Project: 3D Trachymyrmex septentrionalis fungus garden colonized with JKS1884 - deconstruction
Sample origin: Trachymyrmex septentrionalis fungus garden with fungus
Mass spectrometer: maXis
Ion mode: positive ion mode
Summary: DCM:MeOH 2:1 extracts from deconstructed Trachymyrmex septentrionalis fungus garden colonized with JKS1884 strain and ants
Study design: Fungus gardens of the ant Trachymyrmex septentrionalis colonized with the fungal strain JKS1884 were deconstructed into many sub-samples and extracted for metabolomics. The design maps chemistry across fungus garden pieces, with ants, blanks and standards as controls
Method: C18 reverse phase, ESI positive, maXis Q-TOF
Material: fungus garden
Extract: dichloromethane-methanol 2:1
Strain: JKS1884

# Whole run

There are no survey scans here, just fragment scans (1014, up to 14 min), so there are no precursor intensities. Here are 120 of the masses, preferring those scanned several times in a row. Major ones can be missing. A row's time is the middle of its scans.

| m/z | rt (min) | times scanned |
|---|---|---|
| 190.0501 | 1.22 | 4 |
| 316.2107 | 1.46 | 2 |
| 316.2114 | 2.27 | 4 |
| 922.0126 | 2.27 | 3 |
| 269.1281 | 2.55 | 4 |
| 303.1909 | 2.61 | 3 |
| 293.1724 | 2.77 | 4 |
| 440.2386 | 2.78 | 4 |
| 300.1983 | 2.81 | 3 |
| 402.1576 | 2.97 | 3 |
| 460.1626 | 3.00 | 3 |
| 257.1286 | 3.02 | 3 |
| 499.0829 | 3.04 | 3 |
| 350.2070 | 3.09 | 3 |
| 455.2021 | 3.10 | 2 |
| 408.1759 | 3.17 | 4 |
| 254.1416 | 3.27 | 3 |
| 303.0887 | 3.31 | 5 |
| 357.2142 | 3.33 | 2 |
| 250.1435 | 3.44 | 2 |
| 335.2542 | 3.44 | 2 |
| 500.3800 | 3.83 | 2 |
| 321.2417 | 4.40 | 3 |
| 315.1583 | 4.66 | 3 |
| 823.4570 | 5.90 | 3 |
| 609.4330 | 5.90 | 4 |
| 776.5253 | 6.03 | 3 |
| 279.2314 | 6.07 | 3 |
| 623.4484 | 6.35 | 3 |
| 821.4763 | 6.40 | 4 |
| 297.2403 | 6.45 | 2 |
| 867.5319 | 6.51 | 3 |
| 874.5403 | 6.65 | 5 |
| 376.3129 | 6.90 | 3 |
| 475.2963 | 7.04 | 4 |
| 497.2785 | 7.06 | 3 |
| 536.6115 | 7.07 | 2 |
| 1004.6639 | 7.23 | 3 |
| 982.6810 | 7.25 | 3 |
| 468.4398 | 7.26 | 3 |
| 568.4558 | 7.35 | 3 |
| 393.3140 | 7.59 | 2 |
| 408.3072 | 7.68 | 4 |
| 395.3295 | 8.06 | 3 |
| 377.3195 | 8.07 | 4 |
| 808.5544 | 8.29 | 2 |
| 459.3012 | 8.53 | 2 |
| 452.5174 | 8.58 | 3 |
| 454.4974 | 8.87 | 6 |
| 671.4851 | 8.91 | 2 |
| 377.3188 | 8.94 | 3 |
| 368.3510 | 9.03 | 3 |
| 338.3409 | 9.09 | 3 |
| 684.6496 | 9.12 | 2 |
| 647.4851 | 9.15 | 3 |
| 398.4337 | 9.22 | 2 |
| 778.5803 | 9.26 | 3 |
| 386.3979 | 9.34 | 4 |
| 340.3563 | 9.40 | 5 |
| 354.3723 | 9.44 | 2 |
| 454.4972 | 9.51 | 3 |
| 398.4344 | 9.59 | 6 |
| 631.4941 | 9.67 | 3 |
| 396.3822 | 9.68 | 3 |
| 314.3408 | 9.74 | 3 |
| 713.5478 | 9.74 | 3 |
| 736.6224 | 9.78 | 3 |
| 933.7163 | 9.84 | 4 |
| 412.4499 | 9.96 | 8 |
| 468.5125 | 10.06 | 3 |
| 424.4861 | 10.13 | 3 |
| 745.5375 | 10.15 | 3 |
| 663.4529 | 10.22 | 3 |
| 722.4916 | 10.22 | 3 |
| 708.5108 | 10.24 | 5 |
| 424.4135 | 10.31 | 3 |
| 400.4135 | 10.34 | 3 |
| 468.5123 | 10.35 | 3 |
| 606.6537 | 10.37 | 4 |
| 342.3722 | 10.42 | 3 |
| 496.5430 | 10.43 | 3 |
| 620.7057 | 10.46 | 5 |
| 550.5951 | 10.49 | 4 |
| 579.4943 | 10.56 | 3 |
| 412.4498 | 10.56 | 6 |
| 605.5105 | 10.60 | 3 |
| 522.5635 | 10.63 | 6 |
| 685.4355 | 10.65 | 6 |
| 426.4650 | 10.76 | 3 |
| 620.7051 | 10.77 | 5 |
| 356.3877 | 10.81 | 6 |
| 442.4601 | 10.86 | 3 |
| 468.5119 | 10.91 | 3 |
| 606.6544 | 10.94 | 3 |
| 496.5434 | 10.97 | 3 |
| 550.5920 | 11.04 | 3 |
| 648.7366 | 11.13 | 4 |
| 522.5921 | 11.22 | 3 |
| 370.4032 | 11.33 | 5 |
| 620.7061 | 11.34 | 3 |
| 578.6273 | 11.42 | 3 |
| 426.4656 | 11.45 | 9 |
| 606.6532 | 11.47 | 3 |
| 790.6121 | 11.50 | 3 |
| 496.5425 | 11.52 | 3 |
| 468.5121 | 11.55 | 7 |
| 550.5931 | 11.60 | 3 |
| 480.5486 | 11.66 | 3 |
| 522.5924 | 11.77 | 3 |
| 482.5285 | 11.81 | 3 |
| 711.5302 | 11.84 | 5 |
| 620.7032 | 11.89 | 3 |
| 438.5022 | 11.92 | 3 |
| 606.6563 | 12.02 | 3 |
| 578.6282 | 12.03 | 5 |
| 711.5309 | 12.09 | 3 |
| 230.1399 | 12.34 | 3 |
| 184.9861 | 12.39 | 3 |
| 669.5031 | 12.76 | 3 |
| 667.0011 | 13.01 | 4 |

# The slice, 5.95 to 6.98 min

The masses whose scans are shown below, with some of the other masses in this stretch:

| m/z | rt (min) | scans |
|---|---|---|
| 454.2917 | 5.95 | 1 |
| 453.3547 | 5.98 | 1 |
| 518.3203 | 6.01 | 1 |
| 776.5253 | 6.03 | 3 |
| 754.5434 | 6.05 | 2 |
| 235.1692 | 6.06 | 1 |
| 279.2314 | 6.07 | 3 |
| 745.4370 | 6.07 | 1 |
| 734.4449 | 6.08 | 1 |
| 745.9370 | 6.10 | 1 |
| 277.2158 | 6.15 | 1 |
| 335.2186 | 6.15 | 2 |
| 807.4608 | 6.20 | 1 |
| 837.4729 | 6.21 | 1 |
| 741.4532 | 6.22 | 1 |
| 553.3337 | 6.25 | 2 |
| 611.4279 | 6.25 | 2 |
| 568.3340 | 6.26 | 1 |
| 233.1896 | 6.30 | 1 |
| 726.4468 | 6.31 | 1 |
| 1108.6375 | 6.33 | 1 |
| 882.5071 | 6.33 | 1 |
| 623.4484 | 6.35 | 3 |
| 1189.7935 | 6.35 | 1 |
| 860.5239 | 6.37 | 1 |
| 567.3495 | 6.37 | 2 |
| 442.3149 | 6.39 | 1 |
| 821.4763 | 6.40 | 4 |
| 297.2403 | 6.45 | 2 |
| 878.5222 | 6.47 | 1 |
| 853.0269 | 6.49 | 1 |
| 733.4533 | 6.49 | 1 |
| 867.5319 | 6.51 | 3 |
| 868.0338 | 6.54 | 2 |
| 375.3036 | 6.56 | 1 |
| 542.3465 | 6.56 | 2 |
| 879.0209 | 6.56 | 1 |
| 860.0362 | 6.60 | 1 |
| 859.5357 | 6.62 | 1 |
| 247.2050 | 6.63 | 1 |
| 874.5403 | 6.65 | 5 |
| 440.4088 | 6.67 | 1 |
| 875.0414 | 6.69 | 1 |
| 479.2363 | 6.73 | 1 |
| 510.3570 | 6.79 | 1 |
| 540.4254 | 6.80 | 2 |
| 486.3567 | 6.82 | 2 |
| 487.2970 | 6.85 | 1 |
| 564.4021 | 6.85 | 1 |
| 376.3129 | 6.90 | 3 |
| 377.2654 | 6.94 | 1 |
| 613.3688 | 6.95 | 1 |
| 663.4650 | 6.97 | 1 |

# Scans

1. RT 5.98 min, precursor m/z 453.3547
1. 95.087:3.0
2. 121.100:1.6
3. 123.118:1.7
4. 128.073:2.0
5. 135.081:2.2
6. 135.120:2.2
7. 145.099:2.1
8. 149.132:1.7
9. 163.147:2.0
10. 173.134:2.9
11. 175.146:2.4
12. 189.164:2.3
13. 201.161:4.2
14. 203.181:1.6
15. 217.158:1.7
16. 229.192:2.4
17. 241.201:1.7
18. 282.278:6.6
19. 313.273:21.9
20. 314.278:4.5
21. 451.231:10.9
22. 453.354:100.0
Fragments with one fitting formula: 173.134 C13H17+, 149.132 C11H17+, 135.081 C9H11O+, 95.087 C7H11+. No confident formula. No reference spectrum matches.

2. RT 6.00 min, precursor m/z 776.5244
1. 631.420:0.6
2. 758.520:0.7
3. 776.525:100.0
[M+Na]+ of C38H71N7O8; a weak lead is Hypocrin NPDG C, CCCCCCCC(=O)NC(C)(C)C(=O)NCC(=O)NC(CC(C)C)C(=O)NC(C)(C)C(=O)NCC(=O)NC(C(=O)NC(CO)CC(C)C)C(C)CC or something close to it. Another ion of the same compound would help confirm this.
Annotated peaks:
  776.525 C38H71N7NaO8+ (precursor)
  758.520 C38H69N7NaO7+ (H2O lost)

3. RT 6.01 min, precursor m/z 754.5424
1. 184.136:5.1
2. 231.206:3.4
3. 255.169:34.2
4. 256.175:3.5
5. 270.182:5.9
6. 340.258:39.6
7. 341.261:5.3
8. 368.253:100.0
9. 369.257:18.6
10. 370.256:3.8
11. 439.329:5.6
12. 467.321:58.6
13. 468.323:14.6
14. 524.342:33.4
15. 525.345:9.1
Comes out with scan 2, and together they fit one molecule, C38H71N7O8, as [M+Na]+ there and [M+H]+ here. [M+H]+ of C38H71N7O8; a weak lead is Hypocrin NPDG C, CCCCCCCC(=O)NC(C)(C)C(=O)NCC(=O)NC(CC(C)C)C(=O)NC(C)(C)C(=O)NCC(=O)NC(C(=O)NC(CO)CC(C)C)C(C)CC or something close to it.
Annotated peaks:
  270.182 C13H24N3O3+
  255.169 C11H21N5O2+•

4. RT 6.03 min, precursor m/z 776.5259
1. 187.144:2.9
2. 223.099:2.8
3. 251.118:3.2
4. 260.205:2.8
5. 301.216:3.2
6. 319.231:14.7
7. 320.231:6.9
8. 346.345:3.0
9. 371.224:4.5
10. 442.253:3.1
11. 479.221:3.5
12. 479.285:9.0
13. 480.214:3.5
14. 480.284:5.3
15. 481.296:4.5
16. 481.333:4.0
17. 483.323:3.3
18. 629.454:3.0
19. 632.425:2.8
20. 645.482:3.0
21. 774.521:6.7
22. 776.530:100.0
[M+Na]+ of C38H71N7O8; a weak lead is Hypocrin NPDG C, CCCCCCCC(=O)NC(C)(C)C(=O)NCC(=O)NC(CC(C)C)C(=O)NC(C)(C)C(=O)NCC(=O)NC(C(=O)NC(CO)CC(C)C)C(C)CC or something close to it. Another ion of the same compound would help confirm this.
Annotated peaks:
  776.530 C38H71N7NaO8+ (precursor)
  481.333 C20H45N6O7+
  480.284 C23H38N5O6+
  479.221 C19H32N6NaO7+
  319.231 C23H29N+•
  301.216 C20H29O2+
  251.118 C16H15N2O+
  223.099 C13H11N4+
  187.144 C9H19N2O2+

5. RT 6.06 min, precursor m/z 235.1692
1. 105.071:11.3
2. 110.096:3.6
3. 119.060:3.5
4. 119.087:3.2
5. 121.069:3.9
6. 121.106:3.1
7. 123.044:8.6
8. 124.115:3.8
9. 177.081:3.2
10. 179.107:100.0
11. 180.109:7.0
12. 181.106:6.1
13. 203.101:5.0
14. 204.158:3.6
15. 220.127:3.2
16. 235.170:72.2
Likely formula C15H22O2 ([M+H]+, ion C15H23O2+). This scan alone may not settle the call.
Annotated peaks:
  235.170 C15H23O2+ (precursor)
  179.107 C11H15O2+ (C4H8 lost)
  123.044 C7H7O2+
Possible structures for C15H22O2 [M+H]+ (probability):
  CCc1ccc(C(=O)OC(CC)C(C)C)cc1, p=0.15
  not listed, p=0.85

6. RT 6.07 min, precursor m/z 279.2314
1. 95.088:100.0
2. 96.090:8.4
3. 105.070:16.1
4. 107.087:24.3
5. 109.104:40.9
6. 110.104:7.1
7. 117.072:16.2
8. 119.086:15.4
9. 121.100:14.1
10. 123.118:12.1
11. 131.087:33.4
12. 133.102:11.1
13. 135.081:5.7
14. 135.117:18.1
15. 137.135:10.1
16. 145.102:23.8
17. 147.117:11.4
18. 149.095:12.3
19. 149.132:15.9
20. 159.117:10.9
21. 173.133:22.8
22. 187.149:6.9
Composition C18H31O2+; not identified further. This scan alone may not settle the call. Some main peaks are unassigned, so the spectrum may be mixed.

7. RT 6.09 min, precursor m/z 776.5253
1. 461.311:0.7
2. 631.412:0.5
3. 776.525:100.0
[M+Na]+ of C38H71N7O8; a weak lead is Hypocrin NPDG C, CCCCCCCC(=O)NC(C)(C)C(=O)NCC(=O)NC(CC(C)C)C(=O)NC(C)(C)C(=O)NCC(=O)NC(C(=O)NC(CO)CC(C)C)C(C)CC or something close to it. Another ion of the same compound would help confirm this.

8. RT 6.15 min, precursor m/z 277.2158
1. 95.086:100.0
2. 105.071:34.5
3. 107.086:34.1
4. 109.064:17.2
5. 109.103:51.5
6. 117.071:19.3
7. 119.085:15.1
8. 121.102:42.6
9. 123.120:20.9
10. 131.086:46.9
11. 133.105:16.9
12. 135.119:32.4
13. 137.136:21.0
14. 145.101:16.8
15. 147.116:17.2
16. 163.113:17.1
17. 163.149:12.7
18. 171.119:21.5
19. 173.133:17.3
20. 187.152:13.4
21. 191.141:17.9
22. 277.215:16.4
Composition C18H29O2+; not identified further.
Annotated peaks:
  277.215 C18H29O2+ (precursor)
  173.133 C13H17+
  163.149 C12H19+
  147.116 C11H15+
  145.101 C11H13+
  131.086 C10H11+
  121.102 C9H13+
  119.085 C9H11+
  117.071 C9H9+
  109.064 C7H9O+
  107.086 C8H11+
  95.086 C7H11+

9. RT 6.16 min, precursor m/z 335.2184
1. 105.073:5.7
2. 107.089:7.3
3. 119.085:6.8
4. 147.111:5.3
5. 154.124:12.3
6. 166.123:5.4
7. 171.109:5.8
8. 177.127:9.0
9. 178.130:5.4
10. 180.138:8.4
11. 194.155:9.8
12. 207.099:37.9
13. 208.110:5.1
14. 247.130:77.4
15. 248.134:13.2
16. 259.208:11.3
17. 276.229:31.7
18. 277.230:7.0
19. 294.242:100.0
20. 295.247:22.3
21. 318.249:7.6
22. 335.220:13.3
Composition C18H32NaO4+; not identified further.

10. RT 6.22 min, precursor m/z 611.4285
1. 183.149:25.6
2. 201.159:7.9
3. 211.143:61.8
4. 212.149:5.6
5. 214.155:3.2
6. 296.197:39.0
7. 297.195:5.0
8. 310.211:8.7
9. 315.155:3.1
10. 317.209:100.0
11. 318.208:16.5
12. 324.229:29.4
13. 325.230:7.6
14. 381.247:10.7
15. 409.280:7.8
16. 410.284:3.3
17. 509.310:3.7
Composition C36H60NaO6+; not identified further. Another ion of the same compound would help confirm this.
Annotated peaks:
  317.209 C18H30NaO3+

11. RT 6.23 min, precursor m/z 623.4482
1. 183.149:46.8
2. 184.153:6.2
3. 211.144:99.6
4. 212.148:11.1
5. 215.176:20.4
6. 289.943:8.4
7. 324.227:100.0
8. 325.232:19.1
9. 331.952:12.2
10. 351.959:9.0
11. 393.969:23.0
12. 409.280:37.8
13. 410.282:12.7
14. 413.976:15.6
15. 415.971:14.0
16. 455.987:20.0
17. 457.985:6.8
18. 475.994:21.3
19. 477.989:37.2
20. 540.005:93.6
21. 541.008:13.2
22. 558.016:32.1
[M+H]+ of C32H58N6O6; a weak lead is CCC(C)C(NC(=O)C1CCCN1)C(=O)NC(CC(C)C)C(=O)NC(C)(C)C(=O)N1CCCC1C(=O)NC(CO)CC(C)C or something close to it.

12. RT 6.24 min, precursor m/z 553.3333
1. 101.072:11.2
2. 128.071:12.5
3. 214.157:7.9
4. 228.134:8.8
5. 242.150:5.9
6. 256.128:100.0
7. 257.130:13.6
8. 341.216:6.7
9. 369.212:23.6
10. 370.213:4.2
Fragments with one fitting formula: 128.071 C6H10NO2+, 101.072 C4H9N2O+. No confident formula. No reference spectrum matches.

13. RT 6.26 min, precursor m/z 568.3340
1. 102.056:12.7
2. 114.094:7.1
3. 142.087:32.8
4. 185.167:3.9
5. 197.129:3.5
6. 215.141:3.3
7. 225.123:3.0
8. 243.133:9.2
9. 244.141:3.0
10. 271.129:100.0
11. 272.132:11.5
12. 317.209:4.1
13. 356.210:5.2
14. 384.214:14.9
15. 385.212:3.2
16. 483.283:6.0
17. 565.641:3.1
Fragments with one fitting formula: 142.087 C7H12NO2+, 102.056 C4H8NO2+. No confident formula. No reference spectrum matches.

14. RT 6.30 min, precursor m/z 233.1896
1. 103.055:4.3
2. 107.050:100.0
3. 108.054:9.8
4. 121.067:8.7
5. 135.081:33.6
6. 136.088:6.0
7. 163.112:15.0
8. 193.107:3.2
Ion formula probably C16H25O+. This scan alone may not settle the call.

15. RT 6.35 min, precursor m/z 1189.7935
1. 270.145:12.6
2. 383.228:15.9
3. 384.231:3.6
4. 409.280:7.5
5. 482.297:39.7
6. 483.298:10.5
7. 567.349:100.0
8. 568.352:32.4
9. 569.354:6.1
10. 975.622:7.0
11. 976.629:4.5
Ion formula probably C59H105N12O13+. Some main peaks are unassigned, so the spectrum may be mixed.

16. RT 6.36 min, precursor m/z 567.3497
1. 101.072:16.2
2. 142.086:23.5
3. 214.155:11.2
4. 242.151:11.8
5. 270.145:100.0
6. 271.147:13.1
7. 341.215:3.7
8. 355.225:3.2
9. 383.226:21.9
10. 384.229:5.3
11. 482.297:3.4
Fragments with one fitting formula: 101.072 C4H9N2O+. Tentative formulas, best first: C27H47N6O7+, score 0.08. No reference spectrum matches.

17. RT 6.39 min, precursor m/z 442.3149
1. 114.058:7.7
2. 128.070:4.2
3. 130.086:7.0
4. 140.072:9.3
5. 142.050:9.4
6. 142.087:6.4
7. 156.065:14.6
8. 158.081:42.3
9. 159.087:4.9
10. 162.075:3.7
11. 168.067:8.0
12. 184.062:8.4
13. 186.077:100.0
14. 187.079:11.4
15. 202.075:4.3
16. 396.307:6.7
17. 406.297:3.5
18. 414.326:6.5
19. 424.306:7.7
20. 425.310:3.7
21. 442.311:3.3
Ion formula probably C24H44NO6+.
Annotated peaks:
  424.306 C24H42NO5+ (H2O lost)
  186.077 C8H12NO4+
  184.062 C8H10NO4+
  168.067 C8H10NO3+
  158.081 C7H12NO3+
  156.065 C7H10NO3+
  142.087 C7H12NO2+
  142.050 C6H8NO3+
  140.072 C7H10NO2+
  130.086 C6H12NO2+
  128.070 C6H10NO2+

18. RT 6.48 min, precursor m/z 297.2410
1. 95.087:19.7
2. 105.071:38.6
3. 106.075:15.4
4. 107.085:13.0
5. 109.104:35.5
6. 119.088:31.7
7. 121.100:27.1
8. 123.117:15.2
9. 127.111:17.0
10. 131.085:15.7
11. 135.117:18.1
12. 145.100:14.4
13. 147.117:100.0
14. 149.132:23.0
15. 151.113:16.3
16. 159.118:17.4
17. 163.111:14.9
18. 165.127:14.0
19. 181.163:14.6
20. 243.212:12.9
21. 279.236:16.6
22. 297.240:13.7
Likely formula C18H32O3 ([M+H]+, ion C18H33O3+).
Annotated peaks:
  297.240 C18H33O3+ (precursor)
  243.212 C18H27+ (3 H2O lost)
  165.127 C11H17O+
  163.111 C11H15O+
  159.118 C12H15+
  149.132 C11H17+
  147.117 C11H15+
  135.117 C10H15+
  131.085 C10H11+
  127.111 C8H15O+
  123.117 C9H15+
  107.085 C8H11+
  105.071 C8H9+
  95.087 C7H11+

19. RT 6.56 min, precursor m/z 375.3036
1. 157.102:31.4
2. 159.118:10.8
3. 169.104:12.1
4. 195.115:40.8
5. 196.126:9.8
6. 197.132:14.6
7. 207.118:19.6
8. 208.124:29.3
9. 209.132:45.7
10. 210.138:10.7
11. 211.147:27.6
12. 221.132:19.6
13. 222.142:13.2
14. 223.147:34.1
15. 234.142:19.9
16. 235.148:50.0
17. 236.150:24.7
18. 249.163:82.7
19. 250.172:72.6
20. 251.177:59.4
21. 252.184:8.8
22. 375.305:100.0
Ion formula probably C28H39+. Another ion of the same compound would help confirm this.

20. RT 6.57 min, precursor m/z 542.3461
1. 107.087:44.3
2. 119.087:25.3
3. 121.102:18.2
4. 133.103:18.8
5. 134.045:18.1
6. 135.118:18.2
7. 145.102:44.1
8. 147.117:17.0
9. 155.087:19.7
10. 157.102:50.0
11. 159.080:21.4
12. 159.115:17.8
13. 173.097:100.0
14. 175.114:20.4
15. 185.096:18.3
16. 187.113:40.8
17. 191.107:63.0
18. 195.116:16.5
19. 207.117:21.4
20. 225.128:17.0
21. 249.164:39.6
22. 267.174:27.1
Ion formula probably C32H48NO6+. This scan alone may not settle the call.
Annotated peaks:
  267.174 C19H23O+
  249.164 C19H21+
  225.128 C16H17O+
  207.117 C16H15+
  195.116 C15H15+
  191.107 C12H15O2+
  187.113 C13H15O+
  185.096 C13H13O+
  173.097 C12H13O+
  159.080 C11H11O+
  157.102 C12H13+
  155.087 C12H11+
  147.117 C11H15+
  145.102 C11H13+
  135.118 C10H15+
  134.045 C4H8NO4+
  121.102 C9H13+

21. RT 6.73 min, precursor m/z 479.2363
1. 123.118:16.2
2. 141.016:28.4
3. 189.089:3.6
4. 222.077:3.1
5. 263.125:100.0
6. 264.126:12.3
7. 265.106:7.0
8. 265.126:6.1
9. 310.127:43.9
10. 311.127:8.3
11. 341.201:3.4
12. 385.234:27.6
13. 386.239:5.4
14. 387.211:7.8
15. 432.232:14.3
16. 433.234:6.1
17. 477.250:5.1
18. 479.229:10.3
Likely formula C22H36N2O8 ([M+Na]+, ion C22H36N2NaO8+).
Annotated peaks:
  387.211 C16H32N2NaO7+ (C6H4O lost)
  385.234 C19H33N2O6+ (C3H3NaO2 lost)
  310.127 C13H21NNaO6+
  265.106 C12H18NaO5+
  141.016 C4H6NaO4+

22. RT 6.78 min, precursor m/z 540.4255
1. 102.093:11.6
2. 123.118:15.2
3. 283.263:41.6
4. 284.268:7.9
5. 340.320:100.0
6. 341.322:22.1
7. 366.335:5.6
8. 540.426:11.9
Likely formula C31H57NO6 ([M+H]+, ion C31H58NO6+).
Annotated peaks:
  540.426 C31H58NO6+ (precursor)
  340.320 C21H42NO2+
  283.263 C18H35O2+
  123.118 C9H15+
Possible structures for C31H57NO6 [M+H]+ (probability):
  CCCCCCCCCCCCCCCC(=O)OCCN1C(C)(C)CC(OC(=O)CCC(=O)O)CC1(C)C (in silico), p=0.23
  not listed, p=0.77

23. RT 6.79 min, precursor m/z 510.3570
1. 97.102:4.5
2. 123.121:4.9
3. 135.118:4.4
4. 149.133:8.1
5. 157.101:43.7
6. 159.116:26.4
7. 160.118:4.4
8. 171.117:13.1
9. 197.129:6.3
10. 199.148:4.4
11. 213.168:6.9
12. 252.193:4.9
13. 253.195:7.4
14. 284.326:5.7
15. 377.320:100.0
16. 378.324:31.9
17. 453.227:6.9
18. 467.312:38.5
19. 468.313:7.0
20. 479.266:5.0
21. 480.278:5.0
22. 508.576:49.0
Ion formula probably C32H48NO4+. This scan alone may not settle the call.
Annotated peaks:
  377.320 C28H41+
  253.195 C19H25+
  199.148 C15H19+
  171.117 C13H15+
  157.101 C12H13+
  149.133 C11H17+
  97.102 C7H13+

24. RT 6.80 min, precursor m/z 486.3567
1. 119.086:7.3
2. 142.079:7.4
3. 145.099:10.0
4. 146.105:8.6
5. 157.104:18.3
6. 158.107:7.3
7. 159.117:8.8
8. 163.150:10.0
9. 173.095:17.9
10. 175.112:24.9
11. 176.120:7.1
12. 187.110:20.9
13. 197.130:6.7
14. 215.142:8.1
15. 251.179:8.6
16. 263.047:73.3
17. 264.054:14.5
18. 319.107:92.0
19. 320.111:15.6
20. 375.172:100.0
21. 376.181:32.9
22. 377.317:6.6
Fragments with one fitting formula: 159.117 C12H15+, 119.086 C9H11+. No confident formula. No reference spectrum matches.

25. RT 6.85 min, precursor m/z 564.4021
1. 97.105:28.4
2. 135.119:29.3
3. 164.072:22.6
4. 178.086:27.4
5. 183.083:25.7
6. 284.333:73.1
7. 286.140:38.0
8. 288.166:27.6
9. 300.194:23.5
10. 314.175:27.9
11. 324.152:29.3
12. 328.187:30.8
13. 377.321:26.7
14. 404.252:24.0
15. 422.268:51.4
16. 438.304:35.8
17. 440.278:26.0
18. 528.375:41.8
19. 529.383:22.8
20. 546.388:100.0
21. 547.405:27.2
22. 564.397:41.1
No confident formula. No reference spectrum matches.

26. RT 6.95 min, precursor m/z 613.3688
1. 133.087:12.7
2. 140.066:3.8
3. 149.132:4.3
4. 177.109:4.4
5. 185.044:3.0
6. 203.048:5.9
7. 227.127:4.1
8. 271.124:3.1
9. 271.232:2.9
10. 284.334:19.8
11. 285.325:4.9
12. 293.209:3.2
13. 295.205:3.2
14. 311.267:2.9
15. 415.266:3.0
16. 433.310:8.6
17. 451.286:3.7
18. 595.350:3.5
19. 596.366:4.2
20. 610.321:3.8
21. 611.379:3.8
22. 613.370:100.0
Fragments with one fitting formula: 149.132 C11H17+, 133.087 C6H13O3+. Possible markers: 133.087 (polyethylene glycol unit). No confident formula. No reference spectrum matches.

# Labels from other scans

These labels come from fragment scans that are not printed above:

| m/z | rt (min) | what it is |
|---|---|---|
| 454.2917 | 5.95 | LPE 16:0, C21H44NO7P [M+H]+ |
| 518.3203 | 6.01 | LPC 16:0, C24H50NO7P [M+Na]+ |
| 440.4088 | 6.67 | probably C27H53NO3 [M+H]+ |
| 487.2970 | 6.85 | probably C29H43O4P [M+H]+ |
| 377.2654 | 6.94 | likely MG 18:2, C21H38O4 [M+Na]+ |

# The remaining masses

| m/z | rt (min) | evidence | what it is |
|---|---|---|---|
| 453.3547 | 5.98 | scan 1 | no label |
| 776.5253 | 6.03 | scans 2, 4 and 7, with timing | probably [M+Na]+ of the molecule that gives 754.5434 (tentatively Hypocrin NPDG C or an isomer) |
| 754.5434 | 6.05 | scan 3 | tentatively Hypocrin NPDG C or an isomer, C38H71N7O8 [M+H]+ |
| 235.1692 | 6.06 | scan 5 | probably C15H22O2 [M+H]+ |
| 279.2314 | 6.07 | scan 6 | probably C18H31O2+ (the spectrum may be mixed) |
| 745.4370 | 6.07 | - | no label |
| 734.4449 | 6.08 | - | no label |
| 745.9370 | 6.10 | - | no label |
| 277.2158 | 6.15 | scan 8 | C18H29O2+ |
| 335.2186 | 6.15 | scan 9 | probably C18H32NaO4+ |
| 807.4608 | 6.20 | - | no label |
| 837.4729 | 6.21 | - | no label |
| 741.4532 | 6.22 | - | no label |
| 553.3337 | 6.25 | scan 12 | no label |
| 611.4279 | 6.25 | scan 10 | probably C36H60NaO6+ |
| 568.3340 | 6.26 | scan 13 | no label |
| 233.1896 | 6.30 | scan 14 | tentatively C16H25O+ |
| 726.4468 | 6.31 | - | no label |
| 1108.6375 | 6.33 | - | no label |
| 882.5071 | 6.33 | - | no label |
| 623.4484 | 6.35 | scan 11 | tentatively CCC(C)C(NC(=O)C1CCCN1)C(=O)NC(CC(C)C)C(=O)NC(C)(C)C(=O)N1CCCC1C(=O)NC(CO)CC(C)C or an isomer, C32H58N6O6 [M+H]+ |
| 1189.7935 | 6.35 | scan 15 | tentatively C59H105N12O13+ (the spectrum may be mixed) |
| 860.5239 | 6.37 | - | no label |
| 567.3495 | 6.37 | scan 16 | no label |
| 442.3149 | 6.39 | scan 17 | tentatively C24H44NO6+ |
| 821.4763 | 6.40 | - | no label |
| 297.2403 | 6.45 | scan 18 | probably C18H32O3 [M+H]+ |
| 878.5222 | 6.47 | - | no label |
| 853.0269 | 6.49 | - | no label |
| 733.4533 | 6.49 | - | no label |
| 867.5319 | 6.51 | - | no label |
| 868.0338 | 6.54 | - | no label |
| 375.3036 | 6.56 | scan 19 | tentatively C28H39+ |
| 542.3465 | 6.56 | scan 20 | tentatively C32H48NO6+ |
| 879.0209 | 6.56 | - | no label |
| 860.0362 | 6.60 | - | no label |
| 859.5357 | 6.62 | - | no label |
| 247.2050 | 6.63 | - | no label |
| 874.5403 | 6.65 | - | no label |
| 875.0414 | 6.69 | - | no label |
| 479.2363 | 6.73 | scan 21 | probably C22H36N2O8 [M+Na]+ |
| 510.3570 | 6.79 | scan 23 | tentatively C32H48NO4+ |
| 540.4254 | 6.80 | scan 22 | probably C31H57NO6 [M+H]+ |
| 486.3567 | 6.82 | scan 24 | no label |
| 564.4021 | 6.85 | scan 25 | no label |
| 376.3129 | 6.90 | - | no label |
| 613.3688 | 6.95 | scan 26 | no label |
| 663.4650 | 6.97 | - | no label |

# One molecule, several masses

- At 6.05 min, 2 masses probably come from one molecule, tentatively Hypocrin NPDG C or an isomer (C38H71N7O8): 754.5434 [M+H]+ and 776.5253 [M+Na]+.